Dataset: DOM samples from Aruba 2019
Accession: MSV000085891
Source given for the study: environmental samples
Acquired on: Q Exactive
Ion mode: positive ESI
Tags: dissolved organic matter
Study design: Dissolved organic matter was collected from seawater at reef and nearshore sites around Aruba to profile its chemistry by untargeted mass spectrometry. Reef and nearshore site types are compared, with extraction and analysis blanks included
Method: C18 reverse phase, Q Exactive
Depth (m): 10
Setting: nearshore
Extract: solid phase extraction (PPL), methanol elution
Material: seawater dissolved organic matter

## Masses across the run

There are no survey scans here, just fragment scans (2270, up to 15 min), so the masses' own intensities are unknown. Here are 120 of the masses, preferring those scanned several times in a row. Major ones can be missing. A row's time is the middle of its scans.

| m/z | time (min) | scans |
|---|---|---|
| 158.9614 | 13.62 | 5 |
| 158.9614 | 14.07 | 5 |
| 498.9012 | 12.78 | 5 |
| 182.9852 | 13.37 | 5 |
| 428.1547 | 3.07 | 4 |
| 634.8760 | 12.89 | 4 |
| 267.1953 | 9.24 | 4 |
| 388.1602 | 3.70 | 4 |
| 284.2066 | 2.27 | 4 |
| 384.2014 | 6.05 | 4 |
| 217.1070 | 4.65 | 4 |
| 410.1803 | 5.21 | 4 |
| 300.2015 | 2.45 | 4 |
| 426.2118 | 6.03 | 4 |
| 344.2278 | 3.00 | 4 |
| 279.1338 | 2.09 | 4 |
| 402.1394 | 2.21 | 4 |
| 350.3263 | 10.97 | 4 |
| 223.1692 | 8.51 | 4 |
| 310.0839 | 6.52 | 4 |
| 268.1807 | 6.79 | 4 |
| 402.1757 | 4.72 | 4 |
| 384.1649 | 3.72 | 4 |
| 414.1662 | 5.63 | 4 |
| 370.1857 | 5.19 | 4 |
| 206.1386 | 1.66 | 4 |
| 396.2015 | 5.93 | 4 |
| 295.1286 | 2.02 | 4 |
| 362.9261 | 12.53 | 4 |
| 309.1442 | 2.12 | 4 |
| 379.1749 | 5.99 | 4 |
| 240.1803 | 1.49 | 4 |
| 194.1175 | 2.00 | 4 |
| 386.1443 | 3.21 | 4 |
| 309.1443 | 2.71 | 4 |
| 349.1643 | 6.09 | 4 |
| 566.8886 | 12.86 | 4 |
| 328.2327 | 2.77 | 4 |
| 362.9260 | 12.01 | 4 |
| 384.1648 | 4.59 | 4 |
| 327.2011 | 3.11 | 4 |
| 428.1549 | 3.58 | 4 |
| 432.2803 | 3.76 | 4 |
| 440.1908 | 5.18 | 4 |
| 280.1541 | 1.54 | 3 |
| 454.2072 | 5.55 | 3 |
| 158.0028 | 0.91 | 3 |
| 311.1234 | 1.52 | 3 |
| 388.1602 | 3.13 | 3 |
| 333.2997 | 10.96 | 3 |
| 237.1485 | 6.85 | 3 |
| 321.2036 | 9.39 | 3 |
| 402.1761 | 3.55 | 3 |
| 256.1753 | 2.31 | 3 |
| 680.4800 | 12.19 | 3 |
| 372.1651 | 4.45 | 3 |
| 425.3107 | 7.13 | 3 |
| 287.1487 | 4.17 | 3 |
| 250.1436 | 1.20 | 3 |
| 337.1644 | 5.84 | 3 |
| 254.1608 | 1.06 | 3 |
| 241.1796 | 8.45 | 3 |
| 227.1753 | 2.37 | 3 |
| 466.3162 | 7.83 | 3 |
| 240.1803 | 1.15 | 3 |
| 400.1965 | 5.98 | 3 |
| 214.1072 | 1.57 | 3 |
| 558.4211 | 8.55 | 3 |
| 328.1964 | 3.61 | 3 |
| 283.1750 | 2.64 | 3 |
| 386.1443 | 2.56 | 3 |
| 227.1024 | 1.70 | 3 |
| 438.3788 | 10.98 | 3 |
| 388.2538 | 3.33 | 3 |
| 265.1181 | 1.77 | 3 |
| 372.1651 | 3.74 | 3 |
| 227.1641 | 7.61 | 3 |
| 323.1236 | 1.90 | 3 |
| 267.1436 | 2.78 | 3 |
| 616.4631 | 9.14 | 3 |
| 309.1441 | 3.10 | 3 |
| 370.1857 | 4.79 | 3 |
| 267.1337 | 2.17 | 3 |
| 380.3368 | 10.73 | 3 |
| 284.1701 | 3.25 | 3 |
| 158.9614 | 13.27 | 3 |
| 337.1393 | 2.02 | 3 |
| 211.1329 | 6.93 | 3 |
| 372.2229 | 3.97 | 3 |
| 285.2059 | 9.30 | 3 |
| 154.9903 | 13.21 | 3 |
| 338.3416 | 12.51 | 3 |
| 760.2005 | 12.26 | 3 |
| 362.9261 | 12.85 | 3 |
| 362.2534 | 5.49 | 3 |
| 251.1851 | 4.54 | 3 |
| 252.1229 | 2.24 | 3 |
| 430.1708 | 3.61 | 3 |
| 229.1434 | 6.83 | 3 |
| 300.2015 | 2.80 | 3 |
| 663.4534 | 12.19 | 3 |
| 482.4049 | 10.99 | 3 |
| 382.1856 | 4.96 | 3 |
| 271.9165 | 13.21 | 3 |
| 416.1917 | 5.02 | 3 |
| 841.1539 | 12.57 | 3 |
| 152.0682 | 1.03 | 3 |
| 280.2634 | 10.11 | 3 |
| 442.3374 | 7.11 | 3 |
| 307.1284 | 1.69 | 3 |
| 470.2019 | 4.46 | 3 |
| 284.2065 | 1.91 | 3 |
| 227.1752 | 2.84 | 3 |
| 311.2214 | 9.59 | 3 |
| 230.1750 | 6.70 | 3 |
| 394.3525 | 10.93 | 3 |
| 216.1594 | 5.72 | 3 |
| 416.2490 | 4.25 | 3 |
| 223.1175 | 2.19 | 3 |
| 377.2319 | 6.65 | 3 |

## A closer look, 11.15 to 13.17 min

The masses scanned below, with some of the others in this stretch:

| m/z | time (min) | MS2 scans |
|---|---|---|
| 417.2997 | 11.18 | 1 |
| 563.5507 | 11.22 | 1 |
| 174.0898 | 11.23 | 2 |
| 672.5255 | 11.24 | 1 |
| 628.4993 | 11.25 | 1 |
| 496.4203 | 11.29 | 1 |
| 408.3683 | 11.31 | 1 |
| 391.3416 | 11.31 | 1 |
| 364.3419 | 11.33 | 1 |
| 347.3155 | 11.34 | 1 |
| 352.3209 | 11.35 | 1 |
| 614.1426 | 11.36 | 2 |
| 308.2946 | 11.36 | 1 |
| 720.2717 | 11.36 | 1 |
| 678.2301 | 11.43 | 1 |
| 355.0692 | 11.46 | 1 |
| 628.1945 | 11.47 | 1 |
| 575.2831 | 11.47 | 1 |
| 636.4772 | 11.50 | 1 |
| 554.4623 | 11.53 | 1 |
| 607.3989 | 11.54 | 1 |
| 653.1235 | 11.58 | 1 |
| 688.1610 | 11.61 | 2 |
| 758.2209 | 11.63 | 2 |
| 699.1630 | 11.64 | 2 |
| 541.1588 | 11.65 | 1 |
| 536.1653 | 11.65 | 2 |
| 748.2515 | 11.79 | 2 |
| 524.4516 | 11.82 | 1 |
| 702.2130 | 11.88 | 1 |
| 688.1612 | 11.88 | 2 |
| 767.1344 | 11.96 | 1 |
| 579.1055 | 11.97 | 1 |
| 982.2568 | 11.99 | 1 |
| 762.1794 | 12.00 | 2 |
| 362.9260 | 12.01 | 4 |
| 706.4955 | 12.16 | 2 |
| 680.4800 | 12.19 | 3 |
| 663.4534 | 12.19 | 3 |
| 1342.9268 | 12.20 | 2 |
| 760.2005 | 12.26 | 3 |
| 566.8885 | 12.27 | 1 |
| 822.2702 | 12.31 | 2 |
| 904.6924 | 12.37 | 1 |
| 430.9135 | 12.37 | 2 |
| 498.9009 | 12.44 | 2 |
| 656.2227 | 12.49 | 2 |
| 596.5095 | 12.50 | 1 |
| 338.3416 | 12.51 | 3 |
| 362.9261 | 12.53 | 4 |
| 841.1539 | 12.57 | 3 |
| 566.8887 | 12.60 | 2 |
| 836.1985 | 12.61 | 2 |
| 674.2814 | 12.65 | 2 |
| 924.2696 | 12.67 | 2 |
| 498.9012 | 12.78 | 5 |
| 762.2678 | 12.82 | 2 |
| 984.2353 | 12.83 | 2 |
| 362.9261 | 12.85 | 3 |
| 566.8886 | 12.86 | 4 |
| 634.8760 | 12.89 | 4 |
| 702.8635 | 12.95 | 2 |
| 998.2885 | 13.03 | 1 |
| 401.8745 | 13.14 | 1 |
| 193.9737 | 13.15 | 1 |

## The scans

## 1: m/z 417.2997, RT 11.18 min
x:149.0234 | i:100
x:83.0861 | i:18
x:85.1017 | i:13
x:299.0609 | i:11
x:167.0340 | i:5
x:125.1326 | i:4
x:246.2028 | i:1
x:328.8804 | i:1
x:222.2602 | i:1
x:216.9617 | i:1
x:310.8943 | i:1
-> Ion formula probably C26H41O4+. Confidence 0.78.
Peak assignments:
  83.0861 C6H11+
  85.1017 C6H13+
  149.0234 C8H5O3+
  167.0340 C8H7O4+

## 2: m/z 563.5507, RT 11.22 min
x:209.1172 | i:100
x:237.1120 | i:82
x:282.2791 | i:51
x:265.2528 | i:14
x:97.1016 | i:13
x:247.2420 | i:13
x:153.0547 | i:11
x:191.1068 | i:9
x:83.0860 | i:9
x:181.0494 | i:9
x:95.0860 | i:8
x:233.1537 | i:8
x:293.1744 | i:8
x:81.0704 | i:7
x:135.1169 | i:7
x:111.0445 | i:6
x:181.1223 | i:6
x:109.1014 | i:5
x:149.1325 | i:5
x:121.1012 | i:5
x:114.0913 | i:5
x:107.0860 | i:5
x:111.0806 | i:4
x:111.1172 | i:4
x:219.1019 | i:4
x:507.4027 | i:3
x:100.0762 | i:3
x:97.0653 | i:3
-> Ion formula C36H71N2O2+; adduct and structure open. A better scan would help confirm this. Some main peaks are unassigned, so the spectrum may be mixed.

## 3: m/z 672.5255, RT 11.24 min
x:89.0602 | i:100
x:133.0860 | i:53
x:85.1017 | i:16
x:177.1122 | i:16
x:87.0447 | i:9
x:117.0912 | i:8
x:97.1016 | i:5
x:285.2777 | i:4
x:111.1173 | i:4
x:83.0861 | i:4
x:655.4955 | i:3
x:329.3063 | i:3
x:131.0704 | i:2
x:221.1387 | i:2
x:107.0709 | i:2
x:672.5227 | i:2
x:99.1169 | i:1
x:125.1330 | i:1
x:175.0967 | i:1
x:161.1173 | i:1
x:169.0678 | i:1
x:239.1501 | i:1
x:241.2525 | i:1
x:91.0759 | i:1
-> Ion C34H74NO11+, likely [M+NH4]+ of C34H70O11; structure open. Confidence 0.97. Class: Organooxygen compounds.
Peak assignments:
  85.1017 C6H13+
  87.0447 C4H7O2+
  89.0602 C4H9O2+
  97.1016 C7H13+
  111.1173 C8H15+
  117.0912 C6H13O2+
  133.0860 C6H13O3+
  177.1122 C8H17O4+
  672.5227 C34H74NO11+ (precursor)
Chance of each structure for C34H70O11 [M+NH4]+:
  0.50 CCCCCCCCCCCCCCOCCOCCOCCOCCOCCOCCOCCOCCOCCOCCO
  0.50 not listed

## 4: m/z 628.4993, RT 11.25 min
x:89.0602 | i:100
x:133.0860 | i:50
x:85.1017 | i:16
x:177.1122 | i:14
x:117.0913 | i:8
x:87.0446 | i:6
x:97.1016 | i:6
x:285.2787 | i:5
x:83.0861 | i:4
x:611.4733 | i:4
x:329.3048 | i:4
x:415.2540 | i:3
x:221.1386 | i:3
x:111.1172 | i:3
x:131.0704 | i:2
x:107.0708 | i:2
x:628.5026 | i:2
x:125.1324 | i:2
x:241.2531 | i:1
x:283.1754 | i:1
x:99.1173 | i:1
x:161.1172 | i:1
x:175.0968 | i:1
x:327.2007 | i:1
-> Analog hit: Polidocanol | CCCCCCCCCCCCOCCOCCOCCOCCOCCOCCOCCOCCOCCO | [M+NH4]+ | delta +28.0313 | +C2H4. Likely C32H66O10, observed as [M+NH4]+. Reads as C2H4 more (chain two carbons longer, or two methyls). The formula is firmer than the structure.
Peak assignments:
  83.0861 C6H11+
  85.1017 C6H13+
  87.0446 C4H7O2+
  89.0602 C4H9O2+
  97.1016 C7H13+
  99.1173 C7H15+
  107.0708 C4H11O3+
  111.1172 C8H15+
  117.0913 C6H13O2+
  125.1324 C9H17+
  131.0704 C6H11O3+
  133.0860 C6H13O3+
  161.1172 C8H17O3+
  175.0968 C8H15O4+
  177.1122 C8H17O4+
  221.1386 C10H21O5+
  241.2531 C16H33O+
  283.1754 C12H27O7+
  285.2787 C18H37O2+
  329.3048 C20H41O3+
  415.2540 C18H39O10+
  611.4733 C32H67O10+ loss of NH3
  628.5026 C32H70NO10+ (precursor)

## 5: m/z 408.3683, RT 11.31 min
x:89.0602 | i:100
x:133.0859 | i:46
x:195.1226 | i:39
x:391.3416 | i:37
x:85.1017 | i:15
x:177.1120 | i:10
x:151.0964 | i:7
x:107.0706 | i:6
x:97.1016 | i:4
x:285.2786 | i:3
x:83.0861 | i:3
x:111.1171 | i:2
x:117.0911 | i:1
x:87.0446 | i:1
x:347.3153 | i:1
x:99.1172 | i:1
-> [M+NH4]+ of C22H46O5; a weak lead is 2-[2-[2-(2-tetradecoxyethoxy)ethoxy]ethoxy]ethanol, CCCCCCCCCCCCCCOCCOCCOCCOCCO or something close to it. Confidence 0.69.
Peak assignments:
  85.1017 C6H13+
  107.0706 C4H11O3+
  151.0964 C6H15O4+
  195.1226 C8H19O5+
  391.3416 C22H47O5+ loss of NH3

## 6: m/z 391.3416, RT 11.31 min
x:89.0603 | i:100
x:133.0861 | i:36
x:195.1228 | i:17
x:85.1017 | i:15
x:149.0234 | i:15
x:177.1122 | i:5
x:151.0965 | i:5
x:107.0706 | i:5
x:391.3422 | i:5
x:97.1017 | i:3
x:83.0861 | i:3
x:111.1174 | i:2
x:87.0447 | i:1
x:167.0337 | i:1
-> Comes out with scan 5, and the two masses fit one molecule, C22H46O5, as [M+NH4]+ there and [M+H]+ here. That would make the ion C22H47O5+.
Peak assignments:
  85.1017 C6H13+
  107.0706 C4H11O3+
  151.0965 C6H15O4+
  195.1228 C8H19O5+ loss of C14H28
  391.3422 C22H47O5+ (precursor)

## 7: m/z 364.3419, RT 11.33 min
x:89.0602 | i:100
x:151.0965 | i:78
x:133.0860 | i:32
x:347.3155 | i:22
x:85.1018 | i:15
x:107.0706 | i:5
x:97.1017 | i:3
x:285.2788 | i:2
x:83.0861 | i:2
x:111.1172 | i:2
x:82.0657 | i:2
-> [M+NH4]+ of C20H42O4; a weak lead is 2-[2-(2-tetradecoxyethoxy)ethoxy]ethanol, CCCCCCCCCCCCCCOCCOCCOCCO or something close to it. Confidence 0.61.
Peak assignments:
  85.1018 C6H13+
  107.0706 C4H11O3+
  151.0965 C6H15O4+
  347.3155 C20H43O4+ loss of NH3

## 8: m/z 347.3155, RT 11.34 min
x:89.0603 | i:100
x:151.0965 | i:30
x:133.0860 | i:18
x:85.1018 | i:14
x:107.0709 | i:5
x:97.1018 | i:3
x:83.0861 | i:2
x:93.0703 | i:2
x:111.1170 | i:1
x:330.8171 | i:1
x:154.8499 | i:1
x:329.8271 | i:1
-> Elutes with scan 7, and together they fit one molecule, C20H42O4, as [M+NH4]+ there and [M+H]+ here. That would make the ion C20H43O4+.
Peak assignments:
  85.1018 C6H13+
  107.0709 C4H11O3+
  151.0965 C6H15O4+ loss of C14H28

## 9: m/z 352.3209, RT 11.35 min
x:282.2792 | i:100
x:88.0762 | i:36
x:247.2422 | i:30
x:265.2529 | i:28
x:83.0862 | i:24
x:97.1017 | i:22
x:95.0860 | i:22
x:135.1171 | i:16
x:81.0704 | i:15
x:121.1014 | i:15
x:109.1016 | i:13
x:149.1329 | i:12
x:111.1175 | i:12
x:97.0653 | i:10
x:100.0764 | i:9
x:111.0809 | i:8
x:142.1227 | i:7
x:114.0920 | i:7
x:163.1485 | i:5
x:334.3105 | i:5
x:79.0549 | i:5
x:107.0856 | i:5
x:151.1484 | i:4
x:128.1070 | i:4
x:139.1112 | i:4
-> Ion C22H42NO2+, likely [M+H]+ of C22H41NO2; structure open. Confidence 0.78.
Peak assignments:
  79.0549 C6H7+
  81.0704 C6H9+
  83.0862 C6H11+
  88.0762 C4H10NO+
  95.0860 C7H11+
  97.0653 C6H9O+
  97.1017 C7H13+
  100.0764 C5H10NO+
  107.0856 C8H11+
  109.1016 C8H13+
  111.0809 C7H11O+
  111.1175 C8H15+
  114.0920 C6H12NO+
  121.1014 C9H13+
  128.1070 C7H14NO+
  135.1171 C10H15+
  142.1227 C8H16NO+
  149.1329 C11H17+
  151.1484 C11H19+
  163.1485 C12H19+ loss of C10H23NO2
  247.2422 C18H31+ loss of C4H11NO2
  265.2529 C18H33O+ loss of C4H9NO
  282.2792 C18H36NO+ loss of C4H6O
  334.3105 C22H40NO+ loss of H2O
Chance of each structure for C22H41NO2 [M+H]+:
  0.21 N-butanoyloctadec-9-enamide, CCCCCCCCC=CCCCCCCCC(=O)NC(=O)CCC
  0.04 N-(2-methylprop-2-enoyl)octadecanamide, C=C(C)C(=O)NC(=O)CCCCCCCCCCCCCCCCC
  0.75 not listed

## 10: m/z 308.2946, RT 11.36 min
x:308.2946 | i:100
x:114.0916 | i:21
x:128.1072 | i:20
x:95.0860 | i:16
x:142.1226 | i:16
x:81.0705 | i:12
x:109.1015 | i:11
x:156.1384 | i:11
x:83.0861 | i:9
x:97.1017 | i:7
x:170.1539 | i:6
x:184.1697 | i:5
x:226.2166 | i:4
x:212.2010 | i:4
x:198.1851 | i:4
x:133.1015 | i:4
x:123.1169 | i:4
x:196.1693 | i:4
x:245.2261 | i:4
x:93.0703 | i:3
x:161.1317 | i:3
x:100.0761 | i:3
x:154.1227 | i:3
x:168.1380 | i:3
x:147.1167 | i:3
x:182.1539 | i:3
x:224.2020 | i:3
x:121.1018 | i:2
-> Ion C20H38NO+, likely [M+H]+ of C20H37NO; structure open. Confidence 0.78.
Peak assignments:
  81.0705 C6H9+
  83.0861 C6H11+
  93.0703 C7H9+
  95.0860 C7H11+
  97.1017 C7H13+
  100.0761 C5H10NO+
  109.1015 C8H13+ loss of C12H25NO
  114.0916 C6H12NO+ loss of C14H26
  121.1018 C9H13+ loss of C11H25NO
  123.1169 C9H15+ loss of C11H23NO
  128.1072 C7H14NO+ loss of C13H24
  133.1015 C10H13+
  142.1226 C8H16NO+ loss of C12H22
  147.1167 C11H15+
  154.1227 C9H16NO+ loss of C11H22
  156.1384 C9H18NO+ loss of C11H20
  168.1380 C10H18NO+ loss of C10H20
  170.1539 C10H20NO+ loss of C10H18
  182.1539 C11H20NO+ loss of C9H18
  184.1697 C11H22NO+ loss of C9H16
  196.1693 C12H22NO+ loss of C8H16
  198.1851 C12H24NO+ loss of C8H14
  212.2010 C13H26NO+ loss of C7H12
  224.2020 C14H26NO+ loss of C6H12
  226.2166 C14H28NO+ loss of C6H10
  245.2261 C18H29+
  308.2946 C20H38NO+ (precursor)

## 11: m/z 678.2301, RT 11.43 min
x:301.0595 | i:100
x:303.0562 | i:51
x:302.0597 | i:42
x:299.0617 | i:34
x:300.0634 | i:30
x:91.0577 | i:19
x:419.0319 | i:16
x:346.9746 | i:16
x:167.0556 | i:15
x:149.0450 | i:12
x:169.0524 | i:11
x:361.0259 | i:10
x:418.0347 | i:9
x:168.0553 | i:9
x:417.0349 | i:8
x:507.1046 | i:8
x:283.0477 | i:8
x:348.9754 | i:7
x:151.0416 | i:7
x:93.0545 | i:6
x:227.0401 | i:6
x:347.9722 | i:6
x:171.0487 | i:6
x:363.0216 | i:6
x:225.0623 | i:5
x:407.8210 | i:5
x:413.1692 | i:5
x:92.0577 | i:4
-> Low-mass fragments fit 149.0450 C5H9O5+, 93.0545 C3H9O3+. No confident formula. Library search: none.

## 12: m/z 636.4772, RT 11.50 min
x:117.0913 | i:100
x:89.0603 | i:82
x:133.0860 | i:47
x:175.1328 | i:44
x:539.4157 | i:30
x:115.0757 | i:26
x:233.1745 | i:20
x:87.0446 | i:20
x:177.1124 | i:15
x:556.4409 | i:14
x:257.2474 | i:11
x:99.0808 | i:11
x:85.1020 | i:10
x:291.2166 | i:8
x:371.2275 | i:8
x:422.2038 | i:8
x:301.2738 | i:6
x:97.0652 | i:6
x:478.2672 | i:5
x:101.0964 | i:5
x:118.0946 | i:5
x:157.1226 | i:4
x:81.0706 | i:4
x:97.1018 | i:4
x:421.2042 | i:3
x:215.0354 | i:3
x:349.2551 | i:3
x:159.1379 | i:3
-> Low-mass fragments fit 133.0860 C6H13O3+, 117.0913 C6H13O2+, 115.0757 C6H11O2+, 101.0964 C6H13O+, 99.0808 C6H11O+, 97.0652 C6H9O+, 89.0603 C4H9O2+, 87.0446 C4H7O2+. Commonly read as 133.0860 (polyethylene glycol unit), 89.0603 (polyethylene glycol unit), though other structures fit. No confident formula. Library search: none.

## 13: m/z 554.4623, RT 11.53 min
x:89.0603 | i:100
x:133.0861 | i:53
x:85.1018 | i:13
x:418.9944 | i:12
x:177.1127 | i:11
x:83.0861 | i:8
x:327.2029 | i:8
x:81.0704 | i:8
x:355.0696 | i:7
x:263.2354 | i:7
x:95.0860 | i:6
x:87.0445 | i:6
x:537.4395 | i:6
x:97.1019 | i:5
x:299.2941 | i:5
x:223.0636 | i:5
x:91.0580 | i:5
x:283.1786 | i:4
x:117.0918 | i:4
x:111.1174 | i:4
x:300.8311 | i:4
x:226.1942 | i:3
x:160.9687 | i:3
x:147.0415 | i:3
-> Ion C29H64NO8+, likely [M+NH4]+ of C29H60O8; structure open. Confidence 0.96.
Peak assignments:
  81.0704 C6H9+
  83.0861 C6H11+
  85.1018 C6H13+
  87.0445 C4H7O2+
  95.0860 C7H11+
  97.1019 C7H13+
  299.2941 C19H39O2+
  327.2029 C14H31O8+
Chance of each structure for C29H60O8 [M+NH4]+:
  0.48 CCCCCCCCCCCCCCCOCCOCCOCCOCCOCCOCCOCCO
  0.52 not listed

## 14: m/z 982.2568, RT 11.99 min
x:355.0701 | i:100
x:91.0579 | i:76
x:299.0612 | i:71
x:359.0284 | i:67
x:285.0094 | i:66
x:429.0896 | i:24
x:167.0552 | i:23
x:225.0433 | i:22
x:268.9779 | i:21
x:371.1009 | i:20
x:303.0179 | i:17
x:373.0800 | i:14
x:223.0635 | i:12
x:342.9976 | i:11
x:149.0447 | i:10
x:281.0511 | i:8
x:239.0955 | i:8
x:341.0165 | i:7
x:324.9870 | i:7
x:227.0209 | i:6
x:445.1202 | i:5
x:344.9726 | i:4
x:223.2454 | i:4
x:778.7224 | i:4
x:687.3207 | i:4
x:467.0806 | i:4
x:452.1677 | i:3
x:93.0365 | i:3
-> Reads as siloxane background ion. Confidence 0.95.

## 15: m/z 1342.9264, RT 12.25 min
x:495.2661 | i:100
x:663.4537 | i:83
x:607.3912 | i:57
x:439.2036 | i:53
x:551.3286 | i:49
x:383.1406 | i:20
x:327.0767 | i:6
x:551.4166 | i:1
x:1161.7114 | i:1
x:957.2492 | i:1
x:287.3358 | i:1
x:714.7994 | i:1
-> Ion formula probably C84H130NO8P2+. This ion alone may not settle the call. Some main peaks are unassigned, so the spectrum may be mixed.

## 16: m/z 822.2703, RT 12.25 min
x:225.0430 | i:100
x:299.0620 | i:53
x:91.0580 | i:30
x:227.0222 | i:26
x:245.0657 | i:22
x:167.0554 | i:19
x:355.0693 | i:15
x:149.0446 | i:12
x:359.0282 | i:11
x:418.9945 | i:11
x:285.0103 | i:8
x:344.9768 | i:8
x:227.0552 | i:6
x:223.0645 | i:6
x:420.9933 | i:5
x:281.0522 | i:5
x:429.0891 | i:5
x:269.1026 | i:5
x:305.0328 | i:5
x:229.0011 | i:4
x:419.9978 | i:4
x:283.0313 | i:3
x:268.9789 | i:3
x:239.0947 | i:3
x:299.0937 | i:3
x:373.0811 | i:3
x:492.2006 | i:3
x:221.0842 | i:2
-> Reads as siloxane background ion. Confidence 0.95.

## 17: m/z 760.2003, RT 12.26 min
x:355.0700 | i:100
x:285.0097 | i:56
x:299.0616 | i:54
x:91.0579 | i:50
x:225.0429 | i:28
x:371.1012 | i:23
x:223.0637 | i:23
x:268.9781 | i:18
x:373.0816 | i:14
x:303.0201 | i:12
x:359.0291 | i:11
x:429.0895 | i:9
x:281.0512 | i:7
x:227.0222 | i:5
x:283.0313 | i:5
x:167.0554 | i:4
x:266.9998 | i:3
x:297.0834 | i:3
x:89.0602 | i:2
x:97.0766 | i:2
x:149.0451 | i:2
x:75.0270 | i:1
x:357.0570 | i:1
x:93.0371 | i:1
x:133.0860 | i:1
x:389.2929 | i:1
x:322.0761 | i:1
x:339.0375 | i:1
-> Reads as siloxane background ion. Confidence 0.95.

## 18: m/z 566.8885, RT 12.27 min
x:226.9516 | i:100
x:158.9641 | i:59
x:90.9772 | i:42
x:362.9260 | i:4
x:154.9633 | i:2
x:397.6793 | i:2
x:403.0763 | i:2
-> Reads as salt cluster ion. Confidence 0.80.

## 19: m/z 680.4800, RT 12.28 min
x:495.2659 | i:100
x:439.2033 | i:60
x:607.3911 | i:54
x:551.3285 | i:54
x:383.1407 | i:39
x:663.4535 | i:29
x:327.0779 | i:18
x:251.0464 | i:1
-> Likely Tris(2,4-di-tert-butylphenyl)phosphate, CC(C)(C)c1ccc(OP(=O)(Oc2ccc(C(C)(C)C)cc2C(C)(C)C)Oc2ccc(C(C)(C)C)cc2C(C)(C)C)c(C(C)(C)C)c1 (C42H63O4P, [M+NH4]+). Confidence 0.84.
Peak assignments:
  327.0779 C18H16O4P+
  383.1407 C22H24O4P+
  439.2033 C26H32O4P+
  495.2659 C30H40O4P+ loss of C12H27N
  551.3285 C34H48O4P+ loss of C8H19N
  607.3911 C38H56O4P+ loss of C4H11N
  663.4535 C42H64O4P+ loss of NH3
Chance of each structure for C42H63O4P [M+NH4]+:
  0.84 Tris(2,4-di-tert-butylphenyl)phosphate, CC(C)(C)c1ccc(OP(=O)(Oc2ccc(C(C)(C)C)cc2C(C)(C)C)Oc2ccc(C(C)(C)C)cc2C(C)(C)C)c(C(C)(C)C)c1
  0.16 not listed

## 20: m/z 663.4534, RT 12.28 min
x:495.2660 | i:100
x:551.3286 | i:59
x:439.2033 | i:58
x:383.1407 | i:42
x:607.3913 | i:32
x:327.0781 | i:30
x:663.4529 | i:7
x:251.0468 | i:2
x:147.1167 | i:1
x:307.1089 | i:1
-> Elutes with scan 19, and together they fit one molecule, C42H63O4P, as [M+NH4]+ there and [M+H]+ here. Neutral formula C42H63O4P ([M+H]+); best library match Tris(2,4-di-tert-butylphenyl)phosphate, SMILES CC(C)(C)c1ccc(OP(=O)(Oc2ccc(C(C)(C)C)cc2C(C)(C)C)Oc2ccc(C(C)(C)C)cc2C(C)(C)C)c(C(C)(C)C)c1.
Peak assignments:
  383.1407 C22H24O4P+
  439.2033 C26H32O4P+
  495.2660 C30H40O4P+ loss of C12H24
  551.3286 C34H48O4P+ loss of C8H16
  607.3913 C38H56O4P+ loss of C4H8
  663.4529 C42H64O4P+ (precursor)

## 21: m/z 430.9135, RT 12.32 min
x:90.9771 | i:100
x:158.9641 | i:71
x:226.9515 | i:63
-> Reads as salt cluster ion. Confidence 0.84.

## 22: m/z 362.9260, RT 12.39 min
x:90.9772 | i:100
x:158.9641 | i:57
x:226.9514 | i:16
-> Reads as salt cluster ion. Confidence 0.94.

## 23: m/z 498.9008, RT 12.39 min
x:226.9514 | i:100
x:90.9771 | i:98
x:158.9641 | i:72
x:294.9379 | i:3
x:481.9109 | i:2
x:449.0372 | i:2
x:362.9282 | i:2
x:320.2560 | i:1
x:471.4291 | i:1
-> Reads as salt cluster ion. Confidence 0.96.

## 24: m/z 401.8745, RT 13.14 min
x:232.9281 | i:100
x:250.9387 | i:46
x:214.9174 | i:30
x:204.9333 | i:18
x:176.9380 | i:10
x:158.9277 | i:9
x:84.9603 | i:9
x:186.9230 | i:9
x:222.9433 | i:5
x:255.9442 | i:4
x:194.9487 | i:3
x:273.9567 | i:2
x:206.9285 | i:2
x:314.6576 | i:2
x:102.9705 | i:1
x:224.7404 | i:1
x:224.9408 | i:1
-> Reads as inorganic or metal-containing ion. Confidence 0.80.

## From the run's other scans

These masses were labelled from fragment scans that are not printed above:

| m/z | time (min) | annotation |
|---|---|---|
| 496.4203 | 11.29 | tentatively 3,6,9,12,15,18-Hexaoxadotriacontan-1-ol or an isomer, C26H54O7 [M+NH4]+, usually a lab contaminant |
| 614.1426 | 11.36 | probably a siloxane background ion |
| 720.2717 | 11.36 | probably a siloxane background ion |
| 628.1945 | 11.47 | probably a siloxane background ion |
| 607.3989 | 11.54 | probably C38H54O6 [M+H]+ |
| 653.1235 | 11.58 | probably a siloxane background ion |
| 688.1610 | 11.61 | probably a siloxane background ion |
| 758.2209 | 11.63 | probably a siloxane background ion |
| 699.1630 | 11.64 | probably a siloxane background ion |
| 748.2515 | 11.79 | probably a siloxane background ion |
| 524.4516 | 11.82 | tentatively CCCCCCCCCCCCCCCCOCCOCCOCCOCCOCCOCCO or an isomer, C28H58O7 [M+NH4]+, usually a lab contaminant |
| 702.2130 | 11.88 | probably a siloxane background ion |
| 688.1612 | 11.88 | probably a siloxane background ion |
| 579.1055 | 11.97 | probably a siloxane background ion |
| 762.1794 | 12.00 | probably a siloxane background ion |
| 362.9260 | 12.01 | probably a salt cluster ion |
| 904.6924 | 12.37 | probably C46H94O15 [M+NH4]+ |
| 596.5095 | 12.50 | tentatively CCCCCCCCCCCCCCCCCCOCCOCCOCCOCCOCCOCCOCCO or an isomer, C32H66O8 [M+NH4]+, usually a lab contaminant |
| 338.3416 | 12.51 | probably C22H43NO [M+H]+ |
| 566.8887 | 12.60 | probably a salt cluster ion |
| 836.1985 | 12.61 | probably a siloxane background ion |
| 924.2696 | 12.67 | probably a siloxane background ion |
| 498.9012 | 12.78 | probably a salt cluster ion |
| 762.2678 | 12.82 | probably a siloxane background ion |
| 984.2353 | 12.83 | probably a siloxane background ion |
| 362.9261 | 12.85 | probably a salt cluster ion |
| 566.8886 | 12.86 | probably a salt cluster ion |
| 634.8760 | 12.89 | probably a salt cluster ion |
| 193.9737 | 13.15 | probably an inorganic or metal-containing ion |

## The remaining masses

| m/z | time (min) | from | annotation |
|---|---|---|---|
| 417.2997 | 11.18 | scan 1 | tentatively C26H41O4+ |
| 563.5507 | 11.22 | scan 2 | probably C36H71N2O2+ (the spectrum may be mixed) |
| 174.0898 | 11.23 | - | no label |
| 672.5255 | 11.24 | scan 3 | probably C34H70O11 [M+NH4]+, in a PEG-type series, so probably a contaminant |
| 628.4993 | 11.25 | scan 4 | probably C32H66O10 [M+NH4]+, in a PEG-type series, so probably a contaminant |
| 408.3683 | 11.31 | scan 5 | tentatively 2-[2-[2-(2-tetradecoxyethoxy)ethoxy]ethoxy]ethanol or an isomer, C22H46O5 [M+NH4]+, usually a lab contaminant |
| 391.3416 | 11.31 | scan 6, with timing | probably [M+H]+ of the molecule that gives 408.3683 (C22H46O5), usually a lab contaminant |
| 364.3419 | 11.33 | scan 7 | tentatively 2-[2-(2-tetradecoxyethoxy)ethoxy]ethanol or an isomer, C20H42O4 [M+NH4]+, usually a lab contaminant |
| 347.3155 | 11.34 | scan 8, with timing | probably [M+H]+ of the molecule that gives 364.3419 (tentatively 2-[2-(2-tetradecoxyethoxy)ethoxy]ethanol or an isomer), usually a lab contaminant |
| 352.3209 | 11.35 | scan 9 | probably C22H41NO2 [M+H]+ |
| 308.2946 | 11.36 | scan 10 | probably C20H37NO [M+H]+ |
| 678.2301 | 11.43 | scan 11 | no label |
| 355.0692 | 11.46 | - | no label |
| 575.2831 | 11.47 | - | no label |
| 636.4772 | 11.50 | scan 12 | no label |
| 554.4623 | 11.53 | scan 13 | probably C29H60O8 [M+NH4]+ |
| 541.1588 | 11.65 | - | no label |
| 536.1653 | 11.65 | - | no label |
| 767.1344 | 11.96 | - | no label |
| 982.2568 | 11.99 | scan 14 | probably a siloxane background ion |
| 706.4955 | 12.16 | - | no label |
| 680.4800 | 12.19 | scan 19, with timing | probably [M+NH4]+ of the molecule that gives 663.4534 (putatively Tris(2,4-di-tert-butylphenyl)phosphate), usually a lab contaminant |
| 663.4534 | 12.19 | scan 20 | putatively Tris(2,4-di-tert-butylphenyl)phosphate, C42H63O4P [M+H]+, usually a lab contaminant |
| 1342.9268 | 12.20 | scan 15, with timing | probably [2M+NH4]+ of the molecule that gives 663.4534 (putatively Tris(2,4-di-tert-butylphenyl)phosphate), usually a lab contaminant |
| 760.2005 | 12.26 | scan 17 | probably a siloxane background ion |
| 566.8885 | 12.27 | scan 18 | probably a salt cluster ion |
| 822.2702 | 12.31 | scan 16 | probably a siloxane background ion |
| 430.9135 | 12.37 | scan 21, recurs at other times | probably a salt cluster ion (perhaps background, or a peak's tail) |
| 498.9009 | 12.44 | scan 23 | probably a salt cluster ion |
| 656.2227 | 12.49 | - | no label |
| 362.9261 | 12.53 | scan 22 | probably a salt cluster ion |
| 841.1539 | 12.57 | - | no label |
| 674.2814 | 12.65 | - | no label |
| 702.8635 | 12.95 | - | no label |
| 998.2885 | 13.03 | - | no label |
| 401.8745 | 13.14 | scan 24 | probably an inorganic or metal-containing ion |

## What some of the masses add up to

- At 11.31 min, 2 masses probably come from one molecule, tentatively 2-[2-[2-(2-tetradecoxyethoxy)ethoxy]ethoxy]ethanol or an isomer (C22H46O5), usually a lab contaminant: 408.3683 [M+NH4]+ and 391.3416 [M+H]+.
- At 11.33 min, 2 masses probably come from one molecule, tentatively 2-[2-(2-tetradecoxyethoxy)ethoxy]ethanol or an isomer (C20H42O4), usually a lab contaminant: 364.3419 [M+NH4]+ and 347.3155 [M+H]+.
- At 12.19 min, 3 masses probably come from one molecule, putatively Tris(2,4-di-tert-butylphenyl)phosphate (C42H63O4P), usually a lab contaminant: 663.4534 [M+H]+, 680.4800 [M+NH4]+ and 1342.9268 [2M+NH4]+.